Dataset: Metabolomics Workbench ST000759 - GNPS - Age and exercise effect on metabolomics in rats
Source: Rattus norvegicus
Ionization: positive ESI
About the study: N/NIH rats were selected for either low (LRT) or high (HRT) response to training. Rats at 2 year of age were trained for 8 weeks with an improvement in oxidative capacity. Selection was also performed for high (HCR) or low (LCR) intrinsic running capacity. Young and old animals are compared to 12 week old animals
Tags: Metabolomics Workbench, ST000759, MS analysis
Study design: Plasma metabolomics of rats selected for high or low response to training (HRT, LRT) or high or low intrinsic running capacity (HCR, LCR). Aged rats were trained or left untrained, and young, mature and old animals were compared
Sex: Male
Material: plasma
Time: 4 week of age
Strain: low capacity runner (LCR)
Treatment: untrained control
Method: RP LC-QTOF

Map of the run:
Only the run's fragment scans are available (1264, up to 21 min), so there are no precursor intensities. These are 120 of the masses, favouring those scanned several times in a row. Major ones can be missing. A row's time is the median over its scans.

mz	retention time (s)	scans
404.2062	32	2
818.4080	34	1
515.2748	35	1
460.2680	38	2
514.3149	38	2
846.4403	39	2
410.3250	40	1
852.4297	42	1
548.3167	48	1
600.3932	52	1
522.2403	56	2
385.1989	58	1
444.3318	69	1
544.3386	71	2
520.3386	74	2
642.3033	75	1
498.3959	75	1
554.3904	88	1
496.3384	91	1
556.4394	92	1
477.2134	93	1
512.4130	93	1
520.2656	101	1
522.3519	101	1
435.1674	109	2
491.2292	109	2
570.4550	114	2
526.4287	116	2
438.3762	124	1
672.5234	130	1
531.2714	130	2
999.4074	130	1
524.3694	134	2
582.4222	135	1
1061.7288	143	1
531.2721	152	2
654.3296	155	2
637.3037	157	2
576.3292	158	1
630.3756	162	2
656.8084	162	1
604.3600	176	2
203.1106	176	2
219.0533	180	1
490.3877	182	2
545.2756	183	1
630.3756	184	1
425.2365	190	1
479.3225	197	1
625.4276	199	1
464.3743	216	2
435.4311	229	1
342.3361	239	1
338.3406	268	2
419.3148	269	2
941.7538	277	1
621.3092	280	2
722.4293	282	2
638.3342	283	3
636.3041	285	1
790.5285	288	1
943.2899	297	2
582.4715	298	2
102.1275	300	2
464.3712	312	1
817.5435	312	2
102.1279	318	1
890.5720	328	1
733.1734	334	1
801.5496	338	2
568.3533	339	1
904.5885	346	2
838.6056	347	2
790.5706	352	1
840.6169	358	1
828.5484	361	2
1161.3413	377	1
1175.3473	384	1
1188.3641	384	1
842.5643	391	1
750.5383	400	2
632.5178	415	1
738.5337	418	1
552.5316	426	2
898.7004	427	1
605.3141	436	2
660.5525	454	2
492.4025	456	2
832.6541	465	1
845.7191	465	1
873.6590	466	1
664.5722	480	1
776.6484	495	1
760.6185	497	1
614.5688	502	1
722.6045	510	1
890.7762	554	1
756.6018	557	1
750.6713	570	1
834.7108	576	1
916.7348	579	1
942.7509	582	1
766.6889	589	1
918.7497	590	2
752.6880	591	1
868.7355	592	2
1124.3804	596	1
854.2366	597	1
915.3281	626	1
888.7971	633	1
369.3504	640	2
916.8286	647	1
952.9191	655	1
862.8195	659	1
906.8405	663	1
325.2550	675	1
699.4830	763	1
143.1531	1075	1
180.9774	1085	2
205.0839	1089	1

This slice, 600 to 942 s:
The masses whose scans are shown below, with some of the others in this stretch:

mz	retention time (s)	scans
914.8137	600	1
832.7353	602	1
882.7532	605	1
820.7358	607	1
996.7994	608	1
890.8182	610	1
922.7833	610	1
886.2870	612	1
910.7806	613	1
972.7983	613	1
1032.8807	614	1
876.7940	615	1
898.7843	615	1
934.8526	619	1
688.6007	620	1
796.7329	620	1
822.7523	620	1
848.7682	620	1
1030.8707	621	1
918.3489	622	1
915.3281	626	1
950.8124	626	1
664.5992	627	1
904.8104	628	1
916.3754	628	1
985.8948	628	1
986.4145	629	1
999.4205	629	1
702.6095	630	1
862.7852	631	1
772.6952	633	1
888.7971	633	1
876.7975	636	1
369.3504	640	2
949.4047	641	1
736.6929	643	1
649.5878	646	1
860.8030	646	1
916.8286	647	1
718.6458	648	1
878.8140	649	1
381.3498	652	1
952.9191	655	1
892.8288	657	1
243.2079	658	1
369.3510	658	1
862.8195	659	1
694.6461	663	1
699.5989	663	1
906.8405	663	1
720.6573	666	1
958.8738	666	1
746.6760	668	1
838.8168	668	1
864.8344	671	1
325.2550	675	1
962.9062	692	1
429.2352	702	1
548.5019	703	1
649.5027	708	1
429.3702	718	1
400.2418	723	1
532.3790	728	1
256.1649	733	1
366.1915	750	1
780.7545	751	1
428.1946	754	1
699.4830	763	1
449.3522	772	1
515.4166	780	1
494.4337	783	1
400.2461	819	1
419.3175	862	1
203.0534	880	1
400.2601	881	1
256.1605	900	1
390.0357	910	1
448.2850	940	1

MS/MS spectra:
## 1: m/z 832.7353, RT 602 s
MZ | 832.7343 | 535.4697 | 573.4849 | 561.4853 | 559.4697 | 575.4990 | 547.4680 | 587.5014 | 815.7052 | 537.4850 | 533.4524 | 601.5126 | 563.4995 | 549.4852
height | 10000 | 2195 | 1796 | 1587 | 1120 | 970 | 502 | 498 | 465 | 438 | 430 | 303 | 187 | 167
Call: Composition C52H98NO6+; not identified further.
Fragment ions:
- 535.4697 C34H63O4+
- 537.4850 C34H65O4+
- 547.4680 C35H63O4+
- 549.4852 C35H65O4+
- 559.4697 C36H63O4+
- 561.4853 C36H65O4+
- 563.4995 C36H67O4+
- 573.4849 C37H65O4+
- 587.5014 C38H67O4+
- 832.7343 C52H98NO6+ (precursor)

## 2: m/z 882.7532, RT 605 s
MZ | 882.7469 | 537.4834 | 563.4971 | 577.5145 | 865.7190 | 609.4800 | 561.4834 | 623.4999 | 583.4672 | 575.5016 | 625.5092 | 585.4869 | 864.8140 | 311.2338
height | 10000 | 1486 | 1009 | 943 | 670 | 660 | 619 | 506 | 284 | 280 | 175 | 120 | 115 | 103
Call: Formula only (level 4): ion C56H100NO6+; adduct uncertain.
Fragment ions:
- 575.5016 C37H67O4+
- 585.4869 C38H65O4+
- 623.4999 C41H67O4+
- 625.5092 C40H67NO4+•
- 882.7469 C56H100NO6+ (precursor)

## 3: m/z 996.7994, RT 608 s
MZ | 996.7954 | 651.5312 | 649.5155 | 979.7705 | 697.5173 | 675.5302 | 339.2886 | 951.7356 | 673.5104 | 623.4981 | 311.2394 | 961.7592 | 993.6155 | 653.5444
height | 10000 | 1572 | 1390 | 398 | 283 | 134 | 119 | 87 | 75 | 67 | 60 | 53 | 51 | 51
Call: [M+NH4]+ of TG 62:12, C65H102O6 (rule-based lipid annotation).
Fragment ions:
- 339.2886 C21H39O3+
- 649.5155 C43H69O4+
- 651.5312 C43H71O4+
- 675.5302 C45H71O4+
- 697.5173 C47H69O4+
- 979.7705 C65H103O6+ (loss of NH3)
- 996.7954 C65H106NO6+ (precursor)

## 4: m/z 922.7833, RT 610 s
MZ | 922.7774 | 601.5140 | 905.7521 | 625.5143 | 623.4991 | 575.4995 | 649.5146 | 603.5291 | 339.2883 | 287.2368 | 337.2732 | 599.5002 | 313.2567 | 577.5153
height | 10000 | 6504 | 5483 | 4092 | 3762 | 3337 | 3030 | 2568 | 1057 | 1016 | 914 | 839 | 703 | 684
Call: Level 4: C59H104NO6+.
Fragment ions:
- 287.2368 C20H31O+
- 337.2732 C21H37O3+
- 339.2883 C21H39O3+
- 575.4995 C37H67O4+
- 577.5153 C37H69O4+
- 599.5002 C39H67O4+
- 623.4991 C41H67O4+
- 649.5146 C43H69O4+
- 922.7774 C59H104NO6+ (precursor)

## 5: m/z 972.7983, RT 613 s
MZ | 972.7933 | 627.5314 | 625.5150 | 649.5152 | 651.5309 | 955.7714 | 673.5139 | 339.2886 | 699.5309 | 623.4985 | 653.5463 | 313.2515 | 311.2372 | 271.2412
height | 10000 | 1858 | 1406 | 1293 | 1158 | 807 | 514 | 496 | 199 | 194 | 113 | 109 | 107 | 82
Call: [M+NH4]+ of TG 60:10, C63H102O6 (rule-based lipid annotation).
Fragment ions:
- 271.2412 C20H31+
- 311.2372 C22H31O+
- 313.2515 C22H33O+
- 339.2886 C21H39O3+
- 625.5150 C41H69O4+
- 627.5314 C41H71O4+
- 649.5152 C43H69O4+
- 651.5309 C43H71O4+
- 653.5463 C43H73O4+
- 699.5309 C47H71O4+
- 955.7714 C63H103O6+ (loss of NH3)
- 972.7933 C63H106NO6+ (precursor)

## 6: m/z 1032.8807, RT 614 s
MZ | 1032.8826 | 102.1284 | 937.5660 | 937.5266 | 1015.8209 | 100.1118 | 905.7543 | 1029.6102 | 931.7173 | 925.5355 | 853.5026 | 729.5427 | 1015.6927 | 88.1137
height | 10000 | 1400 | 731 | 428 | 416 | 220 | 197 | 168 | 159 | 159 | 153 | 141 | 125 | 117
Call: Tentative composition C67H116NO6+. The selected precursor is its M+2 isotope peak.

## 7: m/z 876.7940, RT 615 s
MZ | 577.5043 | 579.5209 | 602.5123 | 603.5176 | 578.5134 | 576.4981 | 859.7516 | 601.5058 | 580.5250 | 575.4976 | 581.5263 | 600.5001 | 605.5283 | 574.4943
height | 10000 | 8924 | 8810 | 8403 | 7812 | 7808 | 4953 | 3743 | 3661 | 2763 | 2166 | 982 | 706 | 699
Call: No confident formula. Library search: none.

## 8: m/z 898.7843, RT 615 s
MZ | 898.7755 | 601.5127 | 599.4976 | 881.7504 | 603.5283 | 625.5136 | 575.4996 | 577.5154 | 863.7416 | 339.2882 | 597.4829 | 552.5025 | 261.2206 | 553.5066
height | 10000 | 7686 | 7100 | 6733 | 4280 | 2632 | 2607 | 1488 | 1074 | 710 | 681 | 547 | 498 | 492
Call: Formula only (level 4): ion C57H104NO6+; adduct uncertain.
Fragment ions:
- 261.2206 C18H29O+
- 339.2882 C21H39O3+
- 552.5025 C34H66NO4+
- 575.4996 C37H67O4+
- 577.5154 C37H69O4+
- 898.7755 C57H104NO6+ (precursor)

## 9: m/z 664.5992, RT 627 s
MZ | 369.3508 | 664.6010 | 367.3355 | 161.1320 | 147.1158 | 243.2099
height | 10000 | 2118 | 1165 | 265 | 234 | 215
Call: cholesteryl ester; CE 18:3; C45H74O2; [M+NH4]+.
Fragment ions:
- 367.3355 C27H43+
- 369.3508 C27H45+
- 664.6010 C45H78NO2+ (precursor)

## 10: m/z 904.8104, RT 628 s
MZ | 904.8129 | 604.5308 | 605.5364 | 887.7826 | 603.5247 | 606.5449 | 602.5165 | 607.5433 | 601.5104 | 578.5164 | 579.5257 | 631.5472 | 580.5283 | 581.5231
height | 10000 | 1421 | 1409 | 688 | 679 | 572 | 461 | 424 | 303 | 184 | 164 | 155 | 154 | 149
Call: No confident formula. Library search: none. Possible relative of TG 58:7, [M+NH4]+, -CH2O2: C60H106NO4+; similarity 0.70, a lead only.

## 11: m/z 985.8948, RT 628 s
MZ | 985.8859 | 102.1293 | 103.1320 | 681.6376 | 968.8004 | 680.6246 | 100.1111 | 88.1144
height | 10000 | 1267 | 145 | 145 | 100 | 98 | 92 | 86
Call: Tentative composition C63H118NO6+. The selected precursor is its M+1 isotope peak.

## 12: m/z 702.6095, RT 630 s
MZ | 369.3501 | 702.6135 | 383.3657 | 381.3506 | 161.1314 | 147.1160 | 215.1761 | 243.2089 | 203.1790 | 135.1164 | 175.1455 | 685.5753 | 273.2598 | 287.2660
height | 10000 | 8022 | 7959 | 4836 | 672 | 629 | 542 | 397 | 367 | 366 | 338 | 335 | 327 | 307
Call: [M+NH4]+ of C48H76O2; a weak lead is SE 28:1/20:5, CCC=CCC=CCC=CCC=CCC=CCCCC(=O)OC1CCC2(C)C(=CCC3C2CCC2(C)C(C(C)CCC(C)C(C)C)CCC32)C1 or something close to it. Class: Steroids and steroid derivatives.
Fragment ions:
- 147.1160 C11H15+
- 161.1314 C12H17+
- 369.3501 C27H45+
- 381.3506 C28H45+
- 383.3657 C28H47+
- 702.6135 C48H80NO2+ (precursor)

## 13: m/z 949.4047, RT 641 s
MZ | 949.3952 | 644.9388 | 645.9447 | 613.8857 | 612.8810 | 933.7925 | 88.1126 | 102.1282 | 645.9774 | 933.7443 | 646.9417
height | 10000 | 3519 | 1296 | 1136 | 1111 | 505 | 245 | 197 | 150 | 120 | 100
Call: Small ions: 102.1282 C6H16N+, 88.1126 C5H14N+. No confident formula. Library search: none.

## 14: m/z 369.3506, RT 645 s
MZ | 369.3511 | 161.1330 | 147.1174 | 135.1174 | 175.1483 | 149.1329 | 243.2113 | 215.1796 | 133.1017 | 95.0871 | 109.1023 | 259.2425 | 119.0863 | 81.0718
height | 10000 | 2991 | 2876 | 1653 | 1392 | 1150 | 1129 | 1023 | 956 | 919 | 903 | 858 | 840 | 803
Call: Composition C27H45+; not identified further. Class: Steroids and steroid derivatives.
Fragment ions:
- 119.0863 C9H11+
- 133.1017 C10H13+
- 135.1174 C10H15+
- 147.1174 C11H15+
- 149.1329 C11H17+
- 161.1330 C12H17+
- 175.1483 C13H19+ (loss of C14H26)
- 215.1796 C16H23+ (loss of C11H22)
- 243.2113 C18H27+ (loss of C9H18)
- 259.2425 C19H31+ (loss of C8H14)
- 369.3511 C27H45+ (precursor)

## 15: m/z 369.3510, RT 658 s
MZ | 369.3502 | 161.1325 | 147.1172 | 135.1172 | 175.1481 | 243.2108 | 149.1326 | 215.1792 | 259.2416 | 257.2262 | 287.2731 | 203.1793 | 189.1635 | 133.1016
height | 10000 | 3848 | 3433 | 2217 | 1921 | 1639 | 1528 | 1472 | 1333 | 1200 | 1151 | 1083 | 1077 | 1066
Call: Composition C27H45+; not identified further. Class: Steroids and steroid derivatives.
Fragment ions:
- 133.1016 C10H13+
- 135.1172 C10H15+
- 147.1172 C11H15+
- 149.1326 C11H17+
- 161.1325 C12H17+
- 175.1481 C13H19+ (loss of C14H26)
- 189.1635 C14H21+ (loss of C13H24)
- 203.1793 C15H23+ (loss of C12H22)
- 215.1792 C16H23+ (loss of C11H22)
- 243.2108 C18H27+ (loss of C9H18)
- 257.2262 C19H29+ (loss of C8H16)
- 259.2416 C19H31+ (loss of C8H14)
- 287.2731 C21H35+ (loss of C6H10)
- 369.3502 C27H45+ (precursor)

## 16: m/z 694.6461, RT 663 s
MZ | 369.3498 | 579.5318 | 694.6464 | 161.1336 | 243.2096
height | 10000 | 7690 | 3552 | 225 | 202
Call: Level 3: CE 20:2 | C47H80O2 | [M+NH4]+.
Fragment ions:
- 369.3498 C27H45+
- 694.6464 C47H84NO2+ (precursor)

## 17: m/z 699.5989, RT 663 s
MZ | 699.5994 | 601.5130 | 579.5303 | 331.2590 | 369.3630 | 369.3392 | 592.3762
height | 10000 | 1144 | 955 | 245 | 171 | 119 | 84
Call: Comes out with scan 16, and together they fit one molecule, C47H80O2, as [M+NH4]+ there and [M+Na]+ here. Going by this scan only: Likely inorganic or metal-containing ion.

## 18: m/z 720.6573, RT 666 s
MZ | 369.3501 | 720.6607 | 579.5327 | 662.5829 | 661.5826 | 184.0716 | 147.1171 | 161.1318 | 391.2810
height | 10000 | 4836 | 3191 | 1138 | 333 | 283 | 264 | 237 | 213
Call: Tentatively the lipid CE 22:3 (C49H82O2, [M+NH4]+).
Fragment ions:
- 369.3501 C27H45+
- 662.5829 C45H76NO2+ (loss of C4H10)
- 720.6607 C49H86NO2+ (precursor)

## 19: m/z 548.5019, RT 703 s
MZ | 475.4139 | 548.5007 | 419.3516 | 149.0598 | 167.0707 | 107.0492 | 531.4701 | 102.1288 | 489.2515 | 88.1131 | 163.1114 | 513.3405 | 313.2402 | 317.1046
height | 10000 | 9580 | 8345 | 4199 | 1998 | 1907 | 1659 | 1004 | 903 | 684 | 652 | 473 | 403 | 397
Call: [M+NH4]+ of C35H62O3; probably Irganox 1076, CCCCCCCCCCCCCCCCCCOC(=O)CCc1cc(C(C)(C)C)c(O)c(C(C)(C)C)c1 or a near isomer. Class: Fatty Acyls.
Candidates for C35H62O3 [M+NH4]+, with the chance of each:
- Irganox 1076, CCCCCCCCCCCCCCCCCCOC(=O)CCc1cc(C(C)(C)C)c(O)c(C(C)(C)C)c1: 38%
- octadecyl 3-(2,3-ditert-butyl-4-hydroxyphenyl)propanoate, CCCCCCCCCCCCCCCCCCOC(=O)CCc1ccc(O)c(C(C)(C)C)c1C(C)(C)C: 3%
- not listed: 59%
Fragment ions:
- 107.0492 C7H7O+
- 149.0598 C9H9O2+
- 163.1114 C11H15O+
- 167.0707 C9H11O3+
- 419.3516 C27H47O3+ (loss of C8H19N)
- 475.4139 C31H55O3+ (loss of C4H11N)
- 548.5007 C35H66NO3+ (precursor)

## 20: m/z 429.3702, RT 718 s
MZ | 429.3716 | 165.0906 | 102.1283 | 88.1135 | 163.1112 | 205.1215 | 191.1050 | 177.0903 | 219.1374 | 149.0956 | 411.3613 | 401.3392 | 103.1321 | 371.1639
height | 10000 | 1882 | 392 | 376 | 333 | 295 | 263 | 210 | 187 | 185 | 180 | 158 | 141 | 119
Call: Composition C29H49O2+; not identified further. A better scan would help confirm this.
Fragment ions:
- 149.0956 C10H13O+
- 163.1112 C11H15O+
- 165.0906 C10H13O2+
- 177.0903 C11H13O2+
- 205.1215 C13H17O2+
- 219.1374 C14H19O2+
- 401.3392 C27H45O2+ (loss of C2H4)
- 411.3613 C29H47O+ (loss of H2O)
- 429.3716 C29H49O2+ (precursor)

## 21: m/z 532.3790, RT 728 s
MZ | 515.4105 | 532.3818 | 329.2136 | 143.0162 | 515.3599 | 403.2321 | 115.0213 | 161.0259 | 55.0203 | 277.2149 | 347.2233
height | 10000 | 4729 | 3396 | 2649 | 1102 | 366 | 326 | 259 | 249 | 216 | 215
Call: Tentative composition C28H54NO8+. Some main peaks are unassigned, so the spectrum may be mixed.

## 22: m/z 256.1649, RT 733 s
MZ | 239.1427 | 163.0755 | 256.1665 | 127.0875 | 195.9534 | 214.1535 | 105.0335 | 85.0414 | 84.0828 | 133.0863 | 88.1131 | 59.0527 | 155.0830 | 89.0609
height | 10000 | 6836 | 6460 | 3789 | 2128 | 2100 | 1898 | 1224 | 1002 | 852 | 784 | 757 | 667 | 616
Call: Tentative composition C12H22N3O3+.
Fragment ions:
- 88.1131 C5H14N+ (loss of C7H8N2O3)
- 105.0335 C7H5O+
- 127.0875 C6H11N2O+ (loss of C6H11NO2)
- 163.0755 C10H11O2+
- 214.1535 C10H20N3O2+ (loss of C2H2O)
- 256.1665 C12H22N3O3+ (precursor)

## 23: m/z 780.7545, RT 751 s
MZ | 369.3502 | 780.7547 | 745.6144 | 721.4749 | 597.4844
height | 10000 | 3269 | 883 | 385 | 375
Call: Likely the lipid CE 26:1 (C53H94O2, [M+NH4]+).
Fragment ions:
- 369.3502 C27H45+
- 780.7547 C53H98NO2+ (precursor)

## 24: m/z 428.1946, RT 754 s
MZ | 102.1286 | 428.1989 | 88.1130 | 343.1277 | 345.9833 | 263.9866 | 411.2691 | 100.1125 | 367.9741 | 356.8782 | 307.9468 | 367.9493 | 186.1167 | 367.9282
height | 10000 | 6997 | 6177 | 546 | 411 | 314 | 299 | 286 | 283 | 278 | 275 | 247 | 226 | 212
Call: Small ions: 102.1286 C6H16N+, 88.1130 C5H14N+. Ranked ion formulas (unconfirmed): C26H26N3O3+, score 0.10. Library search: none.

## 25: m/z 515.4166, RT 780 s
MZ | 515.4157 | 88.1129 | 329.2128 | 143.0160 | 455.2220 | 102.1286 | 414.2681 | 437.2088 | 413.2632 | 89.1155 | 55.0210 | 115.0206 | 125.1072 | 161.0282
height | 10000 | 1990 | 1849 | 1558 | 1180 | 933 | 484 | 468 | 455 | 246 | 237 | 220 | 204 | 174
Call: Small ions: 125.1072 C7H13N2+, 102.1286 C6H16N+, 88.1129 C5H14N+. No confident formula. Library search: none.

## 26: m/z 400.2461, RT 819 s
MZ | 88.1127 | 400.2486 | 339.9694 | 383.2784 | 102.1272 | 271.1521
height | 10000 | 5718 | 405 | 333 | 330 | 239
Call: Small ions: 88.1127 C5H14N+. Ranked ion formulas (unconfirmed): C24H34NO4+, score 0.60. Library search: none.

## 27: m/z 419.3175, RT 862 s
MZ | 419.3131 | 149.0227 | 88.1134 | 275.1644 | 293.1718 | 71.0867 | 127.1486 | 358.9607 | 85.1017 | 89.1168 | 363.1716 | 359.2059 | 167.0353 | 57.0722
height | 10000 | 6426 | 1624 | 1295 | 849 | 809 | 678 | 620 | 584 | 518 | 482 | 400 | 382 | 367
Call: Small ions: 127.1486 C9H19+, 85.1017 C6H13+, 71.0867 C5H11+. No confident formula. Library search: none.

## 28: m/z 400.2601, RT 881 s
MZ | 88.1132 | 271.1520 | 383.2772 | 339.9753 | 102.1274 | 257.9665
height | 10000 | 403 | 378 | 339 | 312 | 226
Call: Small ions: 88.1132 C5H14N+. Ranked ion formulas (unconfirmed): C21H39NO4P+, score 0.25. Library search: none.

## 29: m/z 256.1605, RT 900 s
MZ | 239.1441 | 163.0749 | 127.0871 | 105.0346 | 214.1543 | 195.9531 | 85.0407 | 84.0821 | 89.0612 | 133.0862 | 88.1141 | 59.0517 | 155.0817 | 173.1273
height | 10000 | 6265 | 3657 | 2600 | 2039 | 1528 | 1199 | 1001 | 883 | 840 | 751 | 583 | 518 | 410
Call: No confident formula. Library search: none.

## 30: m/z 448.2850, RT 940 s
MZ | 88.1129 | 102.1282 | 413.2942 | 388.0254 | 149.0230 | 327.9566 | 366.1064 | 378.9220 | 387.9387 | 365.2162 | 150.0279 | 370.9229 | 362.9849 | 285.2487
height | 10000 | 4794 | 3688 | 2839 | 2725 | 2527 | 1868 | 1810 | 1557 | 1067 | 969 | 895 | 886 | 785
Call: Small ions: 102.1282 C6H16N+, 88.1129 C5H14N+. Ranked ion formulas (unconfirmed): C26H42NO3S+, score 0.13. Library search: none.

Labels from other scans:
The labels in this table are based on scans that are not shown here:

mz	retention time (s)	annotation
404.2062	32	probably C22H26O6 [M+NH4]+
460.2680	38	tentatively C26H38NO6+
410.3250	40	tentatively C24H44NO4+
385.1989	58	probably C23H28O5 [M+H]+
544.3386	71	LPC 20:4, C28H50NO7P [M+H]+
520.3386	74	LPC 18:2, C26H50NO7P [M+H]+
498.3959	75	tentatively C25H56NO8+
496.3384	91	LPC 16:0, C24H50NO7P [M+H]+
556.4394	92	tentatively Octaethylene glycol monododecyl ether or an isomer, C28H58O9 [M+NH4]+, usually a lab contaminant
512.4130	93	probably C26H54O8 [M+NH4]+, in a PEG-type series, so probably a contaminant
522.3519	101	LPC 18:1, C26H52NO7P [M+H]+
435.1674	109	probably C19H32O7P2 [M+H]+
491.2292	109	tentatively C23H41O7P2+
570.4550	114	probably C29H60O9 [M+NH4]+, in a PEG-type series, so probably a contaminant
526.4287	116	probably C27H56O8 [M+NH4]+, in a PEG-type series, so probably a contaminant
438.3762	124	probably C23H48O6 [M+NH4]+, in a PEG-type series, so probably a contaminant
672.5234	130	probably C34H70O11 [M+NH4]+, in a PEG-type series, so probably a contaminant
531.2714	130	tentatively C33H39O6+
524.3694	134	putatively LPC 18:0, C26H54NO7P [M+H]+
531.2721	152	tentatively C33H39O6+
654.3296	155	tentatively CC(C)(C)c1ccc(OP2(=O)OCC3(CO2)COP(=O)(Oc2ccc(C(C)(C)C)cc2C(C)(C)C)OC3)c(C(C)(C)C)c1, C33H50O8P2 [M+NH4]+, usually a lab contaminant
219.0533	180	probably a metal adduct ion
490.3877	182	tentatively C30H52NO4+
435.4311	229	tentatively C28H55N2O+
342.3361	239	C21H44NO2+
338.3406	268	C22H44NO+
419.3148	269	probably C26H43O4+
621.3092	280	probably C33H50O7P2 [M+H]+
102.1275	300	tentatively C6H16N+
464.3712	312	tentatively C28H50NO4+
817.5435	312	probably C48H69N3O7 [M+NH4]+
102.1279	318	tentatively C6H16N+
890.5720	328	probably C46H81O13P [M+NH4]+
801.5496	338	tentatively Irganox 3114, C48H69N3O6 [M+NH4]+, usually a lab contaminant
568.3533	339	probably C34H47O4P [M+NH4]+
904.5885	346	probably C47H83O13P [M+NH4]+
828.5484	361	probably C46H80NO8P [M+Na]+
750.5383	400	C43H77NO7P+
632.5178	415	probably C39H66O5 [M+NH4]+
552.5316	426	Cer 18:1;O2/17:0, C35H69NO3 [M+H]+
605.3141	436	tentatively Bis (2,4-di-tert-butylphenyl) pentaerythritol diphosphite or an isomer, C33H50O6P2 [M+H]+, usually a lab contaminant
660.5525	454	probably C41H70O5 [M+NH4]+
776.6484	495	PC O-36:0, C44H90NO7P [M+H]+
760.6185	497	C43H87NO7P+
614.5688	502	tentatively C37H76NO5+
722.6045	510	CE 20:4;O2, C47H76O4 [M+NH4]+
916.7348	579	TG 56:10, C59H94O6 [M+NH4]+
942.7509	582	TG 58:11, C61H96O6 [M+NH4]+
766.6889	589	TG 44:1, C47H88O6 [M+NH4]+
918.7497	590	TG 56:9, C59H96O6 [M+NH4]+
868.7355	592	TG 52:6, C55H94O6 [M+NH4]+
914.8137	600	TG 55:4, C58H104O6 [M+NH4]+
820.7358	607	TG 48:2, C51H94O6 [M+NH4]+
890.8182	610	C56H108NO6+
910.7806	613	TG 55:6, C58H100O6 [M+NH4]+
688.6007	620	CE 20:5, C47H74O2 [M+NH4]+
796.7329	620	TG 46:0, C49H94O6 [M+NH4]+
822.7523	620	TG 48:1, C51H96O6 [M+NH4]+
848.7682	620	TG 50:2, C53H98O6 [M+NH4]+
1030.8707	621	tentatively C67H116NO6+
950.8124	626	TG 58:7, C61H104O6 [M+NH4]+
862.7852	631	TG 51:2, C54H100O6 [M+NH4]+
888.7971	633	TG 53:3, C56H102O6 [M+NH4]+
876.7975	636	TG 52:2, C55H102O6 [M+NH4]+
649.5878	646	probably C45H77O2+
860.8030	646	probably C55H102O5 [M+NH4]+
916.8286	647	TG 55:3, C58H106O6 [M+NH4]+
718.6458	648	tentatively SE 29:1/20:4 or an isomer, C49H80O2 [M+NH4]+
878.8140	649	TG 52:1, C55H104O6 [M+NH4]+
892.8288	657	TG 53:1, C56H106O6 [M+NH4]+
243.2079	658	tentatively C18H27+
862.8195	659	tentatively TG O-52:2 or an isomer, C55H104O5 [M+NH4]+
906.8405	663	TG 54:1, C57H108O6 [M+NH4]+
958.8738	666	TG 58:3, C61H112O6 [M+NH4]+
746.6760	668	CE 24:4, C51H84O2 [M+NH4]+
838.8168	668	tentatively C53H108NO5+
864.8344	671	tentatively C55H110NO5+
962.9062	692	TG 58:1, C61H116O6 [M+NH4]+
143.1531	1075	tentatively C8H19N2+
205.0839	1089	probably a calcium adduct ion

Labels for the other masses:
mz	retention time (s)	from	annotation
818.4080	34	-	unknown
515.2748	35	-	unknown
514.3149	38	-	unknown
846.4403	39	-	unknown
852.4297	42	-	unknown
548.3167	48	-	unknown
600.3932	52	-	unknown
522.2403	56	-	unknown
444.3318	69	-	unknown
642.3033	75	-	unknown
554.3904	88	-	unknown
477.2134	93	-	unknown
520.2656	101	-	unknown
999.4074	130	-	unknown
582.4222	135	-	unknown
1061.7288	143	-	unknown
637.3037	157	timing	probably [M+H]+ of the molecule that gives 654.3296 (C33H50O8P2), usually a lab contaminant
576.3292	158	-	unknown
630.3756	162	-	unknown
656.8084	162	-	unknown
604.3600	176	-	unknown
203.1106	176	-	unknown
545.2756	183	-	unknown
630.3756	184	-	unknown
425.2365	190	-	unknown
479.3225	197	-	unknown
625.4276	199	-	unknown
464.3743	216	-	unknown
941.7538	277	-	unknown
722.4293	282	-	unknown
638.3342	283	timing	probably [M+NH4]+ of the molecule that gives 621.3092 (C33H50O7P2)
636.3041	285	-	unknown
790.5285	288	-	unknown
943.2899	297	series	probably a PEG-type polymer or detergent, in a series with steps of C2H4O
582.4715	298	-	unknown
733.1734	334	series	probably a PEG-type polymer or detergent, in a series with steps of C2H4O
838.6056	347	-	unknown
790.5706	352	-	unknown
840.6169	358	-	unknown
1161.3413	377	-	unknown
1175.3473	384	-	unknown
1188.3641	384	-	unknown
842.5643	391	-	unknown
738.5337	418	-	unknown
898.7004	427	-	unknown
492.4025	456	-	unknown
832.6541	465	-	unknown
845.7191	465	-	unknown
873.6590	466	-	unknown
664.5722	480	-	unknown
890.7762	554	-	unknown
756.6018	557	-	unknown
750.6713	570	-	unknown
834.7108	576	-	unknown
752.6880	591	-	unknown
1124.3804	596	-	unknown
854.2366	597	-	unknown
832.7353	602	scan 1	C52H98NO6+
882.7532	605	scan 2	C56H100NO6+
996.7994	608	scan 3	TG 62:12, C65H102O6 [M+NH4]+
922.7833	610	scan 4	C59H104NO6+
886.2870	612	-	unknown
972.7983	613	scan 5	TG 60:10, C63H102O6 [M+NH4]+
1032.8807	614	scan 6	perhaps an isotope peak of C67H116NO6+
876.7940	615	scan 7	unknown
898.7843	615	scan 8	C57H104NO6+
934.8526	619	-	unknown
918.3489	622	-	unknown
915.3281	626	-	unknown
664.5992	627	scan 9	CE 18:3, C45H74O2 [M+NH4]+
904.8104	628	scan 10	unknown
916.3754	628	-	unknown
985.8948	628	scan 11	perhaps an isotope peak of C63H118NO6+
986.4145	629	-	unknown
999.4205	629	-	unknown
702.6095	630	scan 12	tentatively SE 28:1/20:5 or an isomer, C48H76O2 [M+NH4]+
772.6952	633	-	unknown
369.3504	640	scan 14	C27H45+
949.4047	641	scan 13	unknown
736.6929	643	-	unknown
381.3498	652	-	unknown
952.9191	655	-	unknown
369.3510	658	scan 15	C27H45+
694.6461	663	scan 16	CE 20:2, C47H80O2 [M+NH4]+
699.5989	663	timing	probably [M+Na]+ of the molecule that gives 694.6461 (CE 20:2)
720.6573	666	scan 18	tentatively CE 22:3, C49H82O2 [M+NH4]+
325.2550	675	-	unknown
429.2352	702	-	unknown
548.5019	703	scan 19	likely Irganox 1076 or an isomer, C35H62O3 [M+NH4]+, usually a lab contaminant
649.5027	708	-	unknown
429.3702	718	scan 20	probably C29H49O2+
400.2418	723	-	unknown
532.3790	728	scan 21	tentatively C28H54NO8+ (the spectrum may be mixed)
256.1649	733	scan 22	tentatively C12H22N3O3+
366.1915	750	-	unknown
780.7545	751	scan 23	likely CE 26:1, C53H94O2 [M+NH4]+
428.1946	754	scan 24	unknown
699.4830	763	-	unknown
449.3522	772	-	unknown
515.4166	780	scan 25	unknown
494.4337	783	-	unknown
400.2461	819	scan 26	unknown
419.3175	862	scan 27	unknown
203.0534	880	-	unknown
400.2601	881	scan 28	unknown
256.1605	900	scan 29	unknown
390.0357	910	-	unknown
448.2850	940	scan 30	unknown
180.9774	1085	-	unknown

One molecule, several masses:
- At 155 s, 2 masses probably come from one molecule, tentatively CC(C)(C)c1ccc(OP2(=O)OCC3(CO2)COP(=O)(Oc2ccc(C(C)(C)C)cc2C(C)(C)C)OC3)c(C(C)(C)C)c1 (C33H50O8P2), usually a lab contaminant: 654.3296 [M+NH4]+ and 637.3037 [M+H]+.
- At 280 s, 2 masses probably come from one molecule, C33H50O7P2: 621.3092 [M+H]+ and 638.3342 [M+NH4]+.
- At 663 s, 2 masses probably come from one molecule, CE 20:2 (C47H80O2): 694.6461 [M+NH4]+ and 699.5989 [M+Na]+.